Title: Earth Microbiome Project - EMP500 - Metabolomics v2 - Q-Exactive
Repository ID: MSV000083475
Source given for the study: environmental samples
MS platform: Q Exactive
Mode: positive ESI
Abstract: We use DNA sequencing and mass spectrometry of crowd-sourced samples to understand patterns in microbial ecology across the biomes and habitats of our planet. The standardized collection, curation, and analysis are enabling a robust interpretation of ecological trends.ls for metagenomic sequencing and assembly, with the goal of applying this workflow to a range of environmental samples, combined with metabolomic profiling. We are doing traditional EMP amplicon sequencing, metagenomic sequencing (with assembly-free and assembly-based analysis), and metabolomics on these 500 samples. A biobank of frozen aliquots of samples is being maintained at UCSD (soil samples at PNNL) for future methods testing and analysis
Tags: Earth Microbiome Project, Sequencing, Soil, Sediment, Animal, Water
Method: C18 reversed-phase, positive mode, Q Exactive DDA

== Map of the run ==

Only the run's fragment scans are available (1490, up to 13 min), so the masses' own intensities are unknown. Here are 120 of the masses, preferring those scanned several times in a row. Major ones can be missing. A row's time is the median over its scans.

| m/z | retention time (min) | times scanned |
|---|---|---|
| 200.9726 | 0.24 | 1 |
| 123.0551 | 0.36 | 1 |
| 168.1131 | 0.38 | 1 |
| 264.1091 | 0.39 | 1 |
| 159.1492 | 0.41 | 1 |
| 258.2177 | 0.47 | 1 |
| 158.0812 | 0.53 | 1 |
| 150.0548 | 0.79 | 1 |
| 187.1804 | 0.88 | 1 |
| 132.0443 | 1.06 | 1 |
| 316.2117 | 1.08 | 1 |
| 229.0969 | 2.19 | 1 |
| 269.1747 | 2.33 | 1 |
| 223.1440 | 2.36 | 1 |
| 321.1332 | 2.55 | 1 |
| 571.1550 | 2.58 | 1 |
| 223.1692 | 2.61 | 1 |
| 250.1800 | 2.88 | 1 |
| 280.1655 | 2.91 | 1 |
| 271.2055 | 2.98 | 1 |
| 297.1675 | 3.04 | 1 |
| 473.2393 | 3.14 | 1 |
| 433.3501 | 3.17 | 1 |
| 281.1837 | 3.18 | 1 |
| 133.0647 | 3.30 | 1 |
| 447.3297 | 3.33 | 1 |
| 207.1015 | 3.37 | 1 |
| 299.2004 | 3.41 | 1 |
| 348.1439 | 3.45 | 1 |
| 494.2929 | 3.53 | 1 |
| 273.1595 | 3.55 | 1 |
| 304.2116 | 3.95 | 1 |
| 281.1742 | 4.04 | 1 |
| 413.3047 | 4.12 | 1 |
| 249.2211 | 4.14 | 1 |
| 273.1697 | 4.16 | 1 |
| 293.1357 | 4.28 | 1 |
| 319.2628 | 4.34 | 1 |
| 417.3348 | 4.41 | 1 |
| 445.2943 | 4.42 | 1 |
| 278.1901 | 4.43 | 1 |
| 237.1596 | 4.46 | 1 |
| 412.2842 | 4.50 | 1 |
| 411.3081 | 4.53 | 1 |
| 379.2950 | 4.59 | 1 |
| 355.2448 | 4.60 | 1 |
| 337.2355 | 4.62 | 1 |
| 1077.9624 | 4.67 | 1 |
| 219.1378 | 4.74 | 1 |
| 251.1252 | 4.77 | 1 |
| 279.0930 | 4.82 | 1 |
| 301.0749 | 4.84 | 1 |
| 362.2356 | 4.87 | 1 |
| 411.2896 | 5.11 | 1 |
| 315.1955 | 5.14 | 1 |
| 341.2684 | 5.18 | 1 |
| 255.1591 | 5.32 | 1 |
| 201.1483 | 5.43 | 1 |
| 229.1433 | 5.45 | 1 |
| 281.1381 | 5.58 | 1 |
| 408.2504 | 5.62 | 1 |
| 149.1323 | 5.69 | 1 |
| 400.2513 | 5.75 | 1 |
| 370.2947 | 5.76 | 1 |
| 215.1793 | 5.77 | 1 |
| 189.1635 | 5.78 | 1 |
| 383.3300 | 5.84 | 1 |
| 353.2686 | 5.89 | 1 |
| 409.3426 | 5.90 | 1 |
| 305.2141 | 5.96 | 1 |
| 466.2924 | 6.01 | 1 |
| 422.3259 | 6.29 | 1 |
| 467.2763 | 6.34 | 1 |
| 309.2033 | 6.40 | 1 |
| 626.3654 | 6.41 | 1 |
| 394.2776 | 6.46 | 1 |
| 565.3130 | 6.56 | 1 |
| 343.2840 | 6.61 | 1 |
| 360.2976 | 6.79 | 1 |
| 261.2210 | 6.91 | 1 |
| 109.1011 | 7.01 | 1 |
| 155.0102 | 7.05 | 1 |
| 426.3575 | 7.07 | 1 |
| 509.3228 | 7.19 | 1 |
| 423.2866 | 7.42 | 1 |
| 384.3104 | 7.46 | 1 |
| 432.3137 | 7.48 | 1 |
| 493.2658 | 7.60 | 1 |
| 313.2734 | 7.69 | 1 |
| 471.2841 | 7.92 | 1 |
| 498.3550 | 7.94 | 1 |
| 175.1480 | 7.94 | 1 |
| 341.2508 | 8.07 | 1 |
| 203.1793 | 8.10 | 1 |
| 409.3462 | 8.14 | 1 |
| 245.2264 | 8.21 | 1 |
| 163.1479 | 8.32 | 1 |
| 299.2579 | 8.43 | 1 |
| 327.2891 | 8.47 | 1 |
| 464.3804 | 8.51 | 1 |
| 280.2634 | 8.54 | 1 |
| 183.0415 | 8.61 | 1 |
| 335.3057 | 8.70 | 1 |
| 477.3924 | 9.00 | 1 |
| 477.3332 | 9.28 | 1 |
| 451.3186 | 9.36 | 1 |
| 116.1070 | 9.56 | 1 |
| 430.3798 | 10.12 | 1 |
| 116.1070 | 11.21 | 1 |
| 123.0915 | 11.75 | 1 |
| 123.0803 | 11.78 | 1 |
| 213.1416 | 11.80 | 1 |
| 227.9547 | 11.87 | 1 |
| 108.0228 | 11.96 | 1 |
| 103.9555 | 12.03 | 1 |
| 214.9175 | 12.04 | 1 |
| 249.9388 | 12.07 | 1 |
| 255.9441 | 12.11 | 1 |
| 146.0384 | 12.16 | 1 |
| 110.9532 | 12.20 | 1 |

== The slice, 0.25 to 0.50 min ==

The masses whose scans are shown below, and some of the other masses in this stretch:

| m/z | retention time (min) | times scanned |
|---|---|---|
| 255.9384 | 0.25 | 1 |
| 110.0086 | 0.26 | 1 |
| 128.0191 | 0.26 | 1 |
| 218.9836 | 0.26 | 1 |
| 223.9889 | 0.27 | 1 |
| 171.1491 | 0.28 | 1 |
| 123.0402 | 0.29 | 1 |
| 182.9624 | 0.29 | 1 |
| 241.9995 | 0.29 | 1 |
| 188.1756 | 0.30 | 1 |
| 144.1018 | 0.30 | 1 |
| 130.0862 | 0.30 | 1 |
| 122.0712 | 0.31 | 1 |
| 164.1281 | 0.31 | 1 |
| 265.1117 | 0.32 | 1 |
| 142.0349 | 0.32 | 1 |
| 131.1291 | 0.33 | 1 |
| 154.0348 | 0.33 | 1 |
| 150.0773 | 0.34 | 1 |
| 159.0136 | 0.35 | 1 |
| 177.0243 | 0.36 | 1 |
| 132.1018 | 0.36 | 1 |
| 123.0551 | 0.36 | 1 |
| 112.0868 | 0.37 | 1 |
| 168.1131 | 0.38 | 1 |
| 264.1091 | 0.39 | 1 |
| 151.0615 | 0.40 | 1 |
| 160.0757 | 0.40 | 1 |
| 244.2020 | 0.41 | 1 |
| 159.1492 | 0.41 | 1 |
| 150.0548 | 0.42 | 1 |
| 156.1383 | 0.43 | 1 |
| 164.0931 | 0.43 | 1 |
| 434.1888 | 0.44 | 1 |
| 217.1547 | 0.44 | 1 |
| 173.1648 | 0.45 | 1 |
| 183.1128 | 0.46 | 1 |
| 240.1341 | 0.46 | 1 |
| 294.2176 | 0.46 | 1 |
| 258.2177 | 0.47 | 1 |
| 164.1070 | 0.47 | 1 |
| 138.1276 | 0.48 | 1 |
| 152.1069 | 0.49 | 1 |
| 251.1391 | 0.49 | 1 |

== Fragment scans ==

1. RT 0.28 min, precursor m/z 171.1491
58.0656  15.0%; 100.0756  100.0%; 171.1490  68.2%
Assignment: Composition C9H19N2O+; not identified further. Estimated probability 0.99.
Peaks: 58.0656: C3H8N+ (loss of C6H11NO) | 100.0756: C5H10NO+ (loss of C4H9N) | 171.1490: precursor

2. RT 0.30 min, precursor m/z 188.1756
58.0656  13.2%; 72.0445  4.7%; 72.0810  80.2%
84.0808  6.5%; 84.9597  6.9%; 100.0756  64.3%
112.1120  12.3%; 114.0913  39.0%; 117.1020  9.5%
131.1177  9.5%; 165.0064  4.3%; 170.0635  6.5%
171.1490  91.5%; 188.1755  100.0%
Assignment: [M+H]+ of C9H21N3O; best candidate, uncertain: N8-Acetylspermidine, CC(=O)NCCCCNCCCN. Estimated probability 0.63. Class: Carboximidic acids and derivatives.
Structure candidates for C9H21N3O [M+H]+, most likely first: N8-Acetylspermidine, CC(=O)NCCCCNCCCN (0.63) | other (0.37)
Peaks: 58.0656: C3H8N+ (loss of C6H14N2O) | 72.0445: C3H6NO+ (loss of C6H16N2) | 72.0810: C4H10N+ (loss of C5H12N2O) | 84.0808: C5H10N+ (loss of C4H12N2O) | 100.0756: C5H10NO+ (loss of C4H12N2) | 112.1120: C7H14N+ (loss of C2H8N2O) | 114.0913: C6H12NO+ (loss of C3H10N2) | 117.1020: C5H13N2O+ (loss of C4H9N) | 131.1177: C6H15N2O+ (loss of C3H7N) | 171.1490: C9H19N2O+ (loss of NH3) | 188.1755: precursor

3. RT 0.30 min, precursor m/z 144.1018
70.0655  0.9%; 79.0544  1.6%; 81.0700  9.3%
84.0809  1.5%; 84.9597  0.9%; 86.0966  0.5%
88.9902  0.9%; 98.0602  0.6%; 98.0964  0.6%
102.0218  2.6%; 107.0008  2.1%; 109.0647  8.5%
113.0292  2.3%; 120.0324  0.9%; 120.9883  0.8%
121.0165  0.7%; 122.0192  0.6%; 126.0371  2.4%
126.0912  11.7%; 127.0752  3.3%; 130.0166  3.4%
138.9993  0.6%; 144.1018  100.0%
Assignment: Composition C7H14NO2+; not identified further. Estimated probability 0.97.
Peaks: 70.0655: C4H8N+ (loss of C3H6O2) | 79.0544: C6H7+ | 81.0700: C6H9+ (loss of CH5NO2) | 84.0809: C5H10N+ (loss of C2H4O2) | 86.0966: C5H12N+ (loss of C2H2O2) | 98.0602: C5H8NO+ (loss of C2H6O) | 98.0964: C6H12N+ (loss of CH2O2) | 109.0647: C7H9O+ (loss of H2O + NH3) | 126.0912: C7H12NO+ (loss of H2O) | 127.0752: C7H11O2+ (loss of NH3) | 144.1018: precursor

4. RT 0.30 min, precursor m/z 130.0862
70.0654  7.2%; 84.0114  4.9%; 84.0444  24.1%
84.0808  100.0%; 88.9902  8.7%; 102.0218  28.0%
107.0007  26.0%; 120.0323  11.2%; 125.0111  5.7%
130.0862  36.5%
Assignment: Likely formula C6H11NO2 ([M+H]+, ion C6H12NO2+). Estimated probability 0.98. Class: Carboxylic acids and derivatives.
Structure candidates for C6H11NO2 [M+H]+, most likely first: Pipecolic acid, O=C(O)C1CCCCN1 (0.12) | cycloleucine, NC1(C(=O)O)CCCC1 (0.05) | 2-iminohexanoic acid, CCCCC(=N)C(=O)O (0.03) | other (0.80)
Peaks: 70.0654: C4H8N+ (loss of C2H4O2) | 84.0444: C4H6NO+ (loss of C2H6O) | 84.0808: C5H10N+ (loss of CH2O2) | 130.0862: precursor

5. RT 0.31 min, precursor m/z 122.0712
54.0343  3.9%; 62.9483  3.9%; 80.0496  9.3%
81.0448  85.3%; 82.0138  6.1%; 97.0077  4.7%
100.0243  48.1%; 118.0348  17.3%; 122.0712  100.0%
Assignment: Composition C6H8N3+; not identified further. Possibly formed in the source. Estimated probability 1.00.
Peaks: 54.0343: C3H4N+ (loss of C3H4N2) | 80.0496: C5H6N+ (loss of CH2N2) | 81.0448: C4H5N2+ (loss of C2H3N) | 122.0712: precursor

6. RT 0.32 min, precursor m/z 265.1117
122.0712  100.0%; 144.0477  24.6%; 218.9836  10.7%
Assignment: Composition C12H17N4OS+; not identified further. Estimated probability 1.00. Class: Diazines.
Peaks: 122.0712: C6H8N3+ (loss of C6H9NOS) | 144.0477: C6H10NOS+ (loss of C6H7N3)

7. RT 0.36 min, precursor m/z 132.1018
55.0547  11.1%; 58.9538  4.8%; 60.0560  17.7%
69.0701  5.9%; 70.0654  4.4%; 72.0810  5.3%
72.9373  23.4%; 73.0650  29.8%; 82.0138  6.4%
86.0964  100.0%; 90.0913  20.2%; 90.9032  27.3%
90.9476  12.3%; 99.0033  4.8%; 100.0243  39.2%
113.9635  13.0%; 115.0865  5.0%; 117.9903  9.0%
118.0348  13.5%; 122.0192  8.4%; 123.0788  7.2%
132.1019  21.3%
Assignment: Composition C6H14NO2+; not identified further. Estimated probability 1.00.
Structure candidates for C6H13NO2 [M+H]+, most likely first: Leucine, CC(C)CC(N)C(=O)O (0.11) | Isoleucine, CCC(C)C(N)C(=O)O (0.04) | other (0.85)
Peaks: 55.0547: C4H7+ (loss of C2H7NO2) | 69.0701: C5H9+ (loss of CH5NO2) | 70.0654: C4H8N+ (loss of C2H6O2) | 72.0810: C4H10N+ (loss of C2H4O2) | 73.0650: C4H9O+ (loss of C2H5NO) | 86.0964: C5H12N+ (loss of CH2O2) | 90.0913: C4H12NO+ (loss of C2H2O) | 132.1019: precursor

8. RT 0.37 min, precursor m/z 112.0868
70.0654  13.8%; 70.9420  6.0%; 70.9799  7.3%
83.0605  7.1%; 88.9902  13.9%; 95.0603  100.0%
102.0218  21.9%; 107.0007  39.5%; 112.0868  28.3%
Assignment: Composition C5H10N3+; not identified further. Estimated probability 1.00. Class: Organonitrogen compounds. Possibly formed in the source.
Peaks: 70.0654: C4H8N+ (loss of CH2N2) | 83.0605: C4H7N2+ (loss of CH3N) | 95.0603: C5H7N2+ (loss of NH3) | 112.0868: precursor

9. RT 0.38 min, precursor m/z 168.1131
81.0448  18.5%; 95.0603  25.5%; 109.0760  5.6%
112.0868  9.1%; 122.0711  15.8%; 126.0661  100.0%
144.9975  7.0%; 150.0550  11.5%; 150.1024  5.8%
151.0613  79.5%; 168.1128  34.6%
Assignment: Likely formula C8H13N3O ([M+H]+, ion C8H14N3O+). Estimated probability 0.94.
Structure candidates for C8H13N3O [M+H]+, most likely first: N-[2-(1H-imidazol-5-yl)ethyl]propanamide, CCC(=O)NCCc1cnc[nH]1 (in silico) (0.13) | other (0.87)
Peaks: 81.0448: C4H5N2+ (loss of C4H9NO) | 95.0603: C5H7N2+ (loss of C3H7NO) | 109.0760: C6H9N2+ (loss of C2H5NO) | 112.0868: C5H10N3+ (loss of C3H4O) | 122.0711: C6H8N3+ (loss of C2H6O) | 126.0661: C5H8N3O+ (loss of C3H6) | 150.1024: C8H12N3+ (loss of H2O) | 168.1128: precursor

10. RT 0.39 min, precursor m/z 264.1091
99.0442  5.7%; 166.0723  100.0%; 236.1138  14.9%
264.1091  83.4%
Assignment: Likely formula C11H13N5O3 ([M+H]+, ion C11H14N5O3+). Estimated probability 0.87.
Peaks: 99.0442: C5H7O2+ (loss of C6H7N5O) | 166.0723: C6H8N5O+ (loss of C5H6O2) | 236.1138: C10H14N5O2+ (loss of CO) | 264.1091: precursor

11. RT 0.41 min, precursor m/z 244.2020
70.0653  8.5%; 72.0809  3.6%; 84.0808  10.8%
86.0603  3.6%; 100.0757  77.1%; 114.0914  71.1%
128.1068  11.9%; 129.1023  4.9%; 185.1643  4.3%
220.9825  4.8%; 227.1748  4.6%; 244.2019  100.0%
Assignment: Composition C12H26N3O2+; not identified further. Estimated probability 1.00. Class: Carboxylic acids and derivatives.
Peaks: 70.0653: C4H8N+ (loss of C8H18N2O2) | 72.0809: C4H10N+ (loss of C8H16N2O2) | 84.0808: C5H10N+ (loss of C7H16N2O2) | 86.0603: C4H8NO+ (loss of C8H18N2O) | 100.0757: C5H10NO+ (loss of C7H16N2O) | 114.0914: C6H12NO+ (loss of C6H14N2O) | 128.1068: C7H14NO+ (loss of C5H12N2O) | 129.1023: C6H13N2O+ (loss of C6H13NO) | 185.1643: C10H21N2O+ (loss of C2H5NO) | 227.1748: C12H23N2O2+ (loss of NH3) | 244.2019: precursor

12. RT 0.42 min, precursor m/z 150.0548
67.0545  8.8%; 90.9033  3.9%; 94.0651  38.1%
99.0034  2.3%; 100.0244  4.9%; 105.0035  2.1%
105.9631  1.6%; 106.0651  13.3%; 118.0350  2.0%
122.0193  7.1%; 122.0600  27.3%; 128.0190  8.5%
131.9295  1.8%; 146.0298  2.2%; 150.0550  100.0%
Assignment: Composition C8H8NO2+; not identified further. Estimated probability 1.00.
Structure candidates for C8H9NO3 [M+H-H2O]+, most likely first: Pyridoxal, Cc1ncc(CO)c(C=O)c1O (0.42) | other (0.58)
Peaks: 67.0545: C5H7+ (loss of C3HNO2) | 94.0651: C6H8N+ (loss of C2O2) | 106.0651: C7H8N+ (loss of CO2) | 122.0600: C7H8NO+ (loss of CO) | 150.0550: precursor

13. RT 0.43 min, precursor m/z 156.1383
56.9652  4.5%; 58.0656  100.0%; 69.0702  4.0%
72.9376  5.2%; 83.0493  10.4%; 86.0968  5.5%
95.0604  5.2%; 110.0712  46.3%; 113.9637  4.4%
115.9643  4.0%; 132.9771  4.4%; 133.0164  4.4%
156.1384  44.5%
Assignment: [M+H]+ of C9H17NO, probably Triacetonamine, CC1(C)CC(=O)CC(C)(C)N1. Estimated probability 0.75.
Structure candidates for C9H17NO [M+H]+, most likely first: Triacetonamine, CC1(C)CC(=O)CC(C)(C)N1 (0.75) | other (0.25)
Peaks: 58.0656: C3H8N+ (loss of C6H10O) | 69.0702: C5H9+ (loss of C4H9NO) | 83.0493: C5H7O+ (loss of C4H11N) | 86.0968: C5H12N+ (loss of C4H6O) | 156.1384: precursor

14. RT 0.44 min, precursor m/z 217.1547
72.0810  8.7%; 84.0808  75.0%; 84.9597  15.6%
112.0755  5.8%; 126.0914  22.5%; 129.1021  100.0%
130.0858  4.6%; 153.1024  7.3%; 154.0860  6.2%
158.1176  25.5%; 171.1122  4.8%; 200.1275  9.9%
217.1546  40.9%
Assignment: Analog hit: N-alpha-acetyllysine | CC(O)=NC(CCCCN)C(=O)O | [M+H]+ | delta +28.0313 | +C2H4. So [M+H]+ of C10H20N2O3. The formula is firmer than the structure.
Peaks: 84.0808: C5H10N+ (loss of C5H11NO3) | 126.0914: C7H12NO+ (loss of C3H9NO2) | 129.1021: C6H13N2O+ (loss of C4H8O2) | 130.0858: C6H12NO2+ (loss of C4H9NO) | 153.1024: C8H13N2O+ | 154.0860: C8H12NO2+ | 158.1176: C8H16NO2+ (loss of C2H5NO) | 171.1122: C8H15N2O2+ (loss of C2H6O) | 200.1275: C10H18NO3+ (loss of NH3) | 217.1546: precursor

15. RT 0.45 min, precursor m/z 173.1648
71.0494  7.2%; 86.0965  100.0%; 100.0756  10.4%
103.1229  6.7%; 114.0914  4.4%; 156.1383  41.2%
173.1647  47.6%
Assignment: Elutes with scan 13, and together they fit one molecule, C9H17NO, as [M+H]+ there and [M+NH4]+ here. That would make the ion C9H21N2O+.
Structure candidates for C9H20N2O [M+H]+, most likely first: N-(5-aminopentyl)butanamide, CCCC(=O)NCCCCCN (in silico) (0.11) | N-(5-aminopentyl)-2-methylpropanamide, CC(C)C(=O)NCCCCCN (0.05) | other (0.84)
Peaks: 71.0494: C4H7O+ (loss of C5H14N2) | 86.0965: C5H12N+ (loss of C4H9NO) | 100.0756: C5H10NO+ (loss of C4H11N) | 103.1229: C5H15N2+ (loss of C4H6O) | 114.0914: C6H12NO+ (loss of C3H9N) | 156.1383: C9H18NO+ (loss of NH3) | 173.1647: precursor

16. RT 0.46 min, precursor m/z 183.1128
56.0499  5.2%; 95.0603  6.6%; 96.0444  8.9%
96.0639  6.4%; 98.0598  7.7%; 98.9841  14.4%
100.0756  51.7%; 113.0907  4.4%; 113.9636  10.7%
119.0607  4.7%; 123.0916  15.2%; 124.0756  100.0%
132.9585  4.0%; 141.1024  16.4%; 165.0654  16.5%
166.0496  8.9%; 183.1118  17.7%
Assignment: Composition C9H15N2O2+; not identified further. Estimated probability 0.97.
Structure candidates for C9H14N2O2 [M+H]+, most likely first: CC(=O)NCCCN1CC=CC1=O (in silico) (0.09) | CC#CC(=O)NCCCNC(C)=O (in silico) (0.04) | other (0.87)
Peaks: 56.0499: C3H6N+ (loss of C6H9NO2) | 95.0603: C5H7N2+ (loss of C4H8O2) | 96.0444: C5H6NO+ (loss of C4H9NO) | 98.0598: C5H8NO+ (loss of C4H7NO) | 100.0756: C5H10NO+ (loss of C4H5NO) | 119.0607: C7H7N2+ | 123.0916: C7H11N2+ (loss of C2H4O2) | 124.0756: C7H10NO+ (loss of C2H5NO) | 141.1024: C7H13N2O+ (loss of C2H2O) | 183.1118: precursor

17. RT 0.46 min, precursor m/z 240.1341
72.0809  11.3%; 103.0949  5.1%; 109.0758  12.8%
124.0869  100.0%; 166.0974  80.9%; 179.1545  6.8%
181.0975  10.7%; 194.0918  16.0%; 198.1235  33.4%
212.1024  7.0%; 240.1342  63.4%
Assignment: Likely formula C11H17N3O3 ([M+H]+, ion C11H18N3O3+). Estimated probability 0.98. Class: Carboxylic acids and derivatives.
Structure candidates for C11H17N3O3 [M+H]+, most likely first: CCOC(=O)C(Cc1cncn1C)NC(C)=O (in silico) (0.13) | CCOC(=O)C(Cc1cn(C)cn1)NC(C)=O (in silico) (0.08) | other (0.79)
Peaks: 72.0809: C4H10N+ (loss of C7H8N2O3) | 109.0758: C6H9N2+ (loss of C5H9NO3) | 124.0869: C6H10N3+ (loss of C5H8O3) | 166.0974: C8H12N3O+ (loss of C3H6O2) | 181.0975: C9H13N2O2+ (loss of C2H5NO) | 194.0918: C9H12N3O2+ (loss of C2H6O) | 198.1235: C9H16N3O2+ (loss of C2H2O) | 212.1024: C9H14N3O3+ (loss of C2H4) | 240.1342: precursor

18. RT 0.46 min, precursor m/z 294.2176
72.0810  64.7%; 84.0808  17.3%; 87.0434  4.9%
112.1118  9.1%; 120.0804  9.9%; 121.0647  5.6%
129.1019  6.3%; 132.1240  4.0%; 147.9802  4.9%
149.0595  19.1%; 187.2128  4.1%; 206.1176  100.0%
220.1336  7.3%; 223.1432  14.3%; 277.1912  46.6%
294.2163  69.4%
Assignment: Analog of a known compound (NCCCCNCCCNC(=O)C=Cc1ccccc1); mass difference +18.0106, +H2O. That gives C16H28N3O2+. Treat the relationship as a lead only.
Peaks: 72.0810: C4H10N+ | 112.1118: C7H14N+ (loss of C9H14N2O2) | 121.0647: C8H9O+ (loss of C8H19N3O) | 149.0595: C9H9O2+ (loss of C7H19N3) | 206.1176: C12H16NO2+ (loss of C4H12N2) | 223.1432: C12H19N2O2+ (loss of C4H9N) | 277.1912: C16H25N2O2+ (loss of NH3) | 294.2163: precursor

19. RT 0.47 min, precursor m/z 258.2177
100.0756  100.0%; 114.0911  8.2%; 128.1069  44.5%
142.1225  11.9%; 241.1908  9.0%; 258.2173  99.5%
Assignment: Likely formula C13H27N3O2 ([M+H]+, ion C13H28N3O2+). Estimated probability 0.86.
Structure candidates for C13H27N3O2 [M+H]+, most likely first: CCCC(=O)NCCCCNCCCNC(C)=O (in silico) (0.12) | CCCC(=O)NCCCNCCCCNC(C)=O (in silico) (0.07) | other (0.81)
Peaks: 100.0756: C5H10NO+ (loss of C8H18N2O) | 114.0911: C6H12NO+ (loss of C7H16N2O) | 128.1069: C7H14NO+ (loss of C6H14N2O) | 142.1225: C8H16NO+ (loss of C5H12N2O) | 241.1908: C13H25N2O2+ (loss of NH3) | 258.2173: precursor

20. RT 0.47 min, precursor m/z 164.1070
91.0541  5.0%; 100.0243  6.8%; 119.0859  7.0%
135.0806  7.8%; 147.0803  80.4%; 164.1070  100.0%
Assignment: Composition C10H14NO+; not identified further. Estimated probability 1.00. Class: Tetrahydroisoquinolines.
Peaks: 91.0541: C7H7+ (loss of C3H7NO) | 119.0859: C9H11+ (loss of CH3NO) | 135.0806: C9H11O+ (loss of CH3N) | 147.0803: C10H11O+ (loss of NH3) | 164.1070: precursor

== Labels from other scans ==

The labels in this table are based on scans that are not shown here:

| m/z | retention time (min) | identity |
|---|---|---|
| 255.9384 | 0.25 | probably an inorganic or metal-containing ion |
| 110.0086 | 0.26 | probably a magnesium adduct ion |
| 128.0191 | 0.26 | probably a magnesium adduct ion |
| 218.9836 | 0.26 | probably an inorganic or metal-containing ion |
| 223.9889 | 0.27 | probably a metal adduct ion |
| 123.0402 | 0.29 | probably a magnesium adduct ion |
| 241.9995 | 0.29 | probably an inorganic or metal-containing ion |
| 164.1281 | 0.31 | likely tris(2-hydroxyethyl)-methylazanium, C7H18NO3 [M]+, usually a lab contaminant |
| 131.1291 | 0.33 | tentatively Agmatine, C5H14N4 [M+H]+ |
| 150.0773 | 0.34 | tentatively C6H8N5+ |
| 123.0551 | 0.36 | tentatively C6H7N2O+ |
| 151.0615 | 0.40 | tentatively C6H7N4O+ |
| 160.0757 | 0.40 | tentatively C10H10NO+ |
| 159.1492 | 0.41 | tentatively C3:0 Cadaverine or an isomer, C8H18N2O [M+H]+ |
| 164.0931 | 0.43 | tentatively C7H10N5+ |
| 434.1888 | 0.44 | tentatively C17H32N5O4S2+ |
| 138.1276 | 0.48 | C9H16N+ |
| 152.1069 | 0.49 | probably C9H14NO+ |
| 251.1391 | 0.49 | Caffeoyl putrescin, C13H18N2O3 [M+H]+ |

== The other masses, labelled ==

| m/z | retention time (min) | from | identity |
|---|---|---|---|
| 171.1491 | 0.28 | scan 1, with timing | probably [M+H-NH3]+ of the molecule that gives 188.1756 (tentatively N8-Acetylspermidine) |
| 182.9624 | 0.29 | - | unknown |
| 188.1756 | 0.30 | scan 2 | tentatively N8-Acetylspermidine, C9H21N3O [M+H]+ |
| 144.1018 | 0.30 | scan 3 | C7H14NO2+ |
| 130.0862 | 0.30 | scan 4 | probably C6H11NO2 [M+H]+ |
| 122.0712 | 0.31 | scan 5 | C6H8N3+ |
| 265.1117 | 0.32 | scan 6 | C12H17N4OS+ |
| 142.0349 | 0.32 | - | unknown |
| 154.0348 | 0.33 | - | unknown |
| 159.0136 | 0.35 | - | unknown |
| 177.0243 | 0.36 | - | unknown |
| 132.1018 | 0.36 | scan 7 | C6H14NO2+ |
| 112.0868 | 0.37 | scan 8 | C5H10N3+ |
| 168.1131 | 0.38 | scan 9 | probably C8H13N3O [M+H]+ |
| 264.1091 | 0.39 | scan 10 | probably C11H13N5O3 [M+H]+ |
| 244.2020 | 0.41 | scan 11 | C12H26N3O2+ |
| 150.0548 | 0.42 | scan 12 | C8H8NO2+ |
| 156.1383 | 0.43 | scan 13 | likely Triacetonamine, C9H17NO [M+H]+, usually a lab contaminant |
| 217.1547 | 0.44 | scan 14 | probably C10H20N2O3 [M+H]+ |
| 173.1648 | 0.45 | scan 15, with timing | probably [M+NH4]+ of the molecule that gives 156.1383 (likely Triacetonamine), usually a lab contaminant |
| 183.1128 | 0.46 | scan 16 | C9H15N2O2+ |
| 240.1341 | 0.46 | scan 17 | probably C11H17N3O3 [M+H]+ |
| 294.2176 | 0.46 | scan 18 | C16H28N3O2+ |
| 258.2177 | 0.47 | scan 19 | probably C13H27N3O2 [M+H]+ |
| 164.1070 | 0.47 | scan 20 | C10H14NO+ |

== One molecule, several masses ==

- At 0.30 min, 2 masses probably come from one molecule, tentatively N8-Acetylspermidine (C9H21N3O): 188.1756 [M+H]+ and 171.1491 [M+H-NH3]+.
- At 0.43 min, 2 masses probably come from one molecule, likely Triacetonamine (C9H17NO), usually a lab contaminant: 156.1383 [M+H]+ and 173.1648 [M+NH4]+.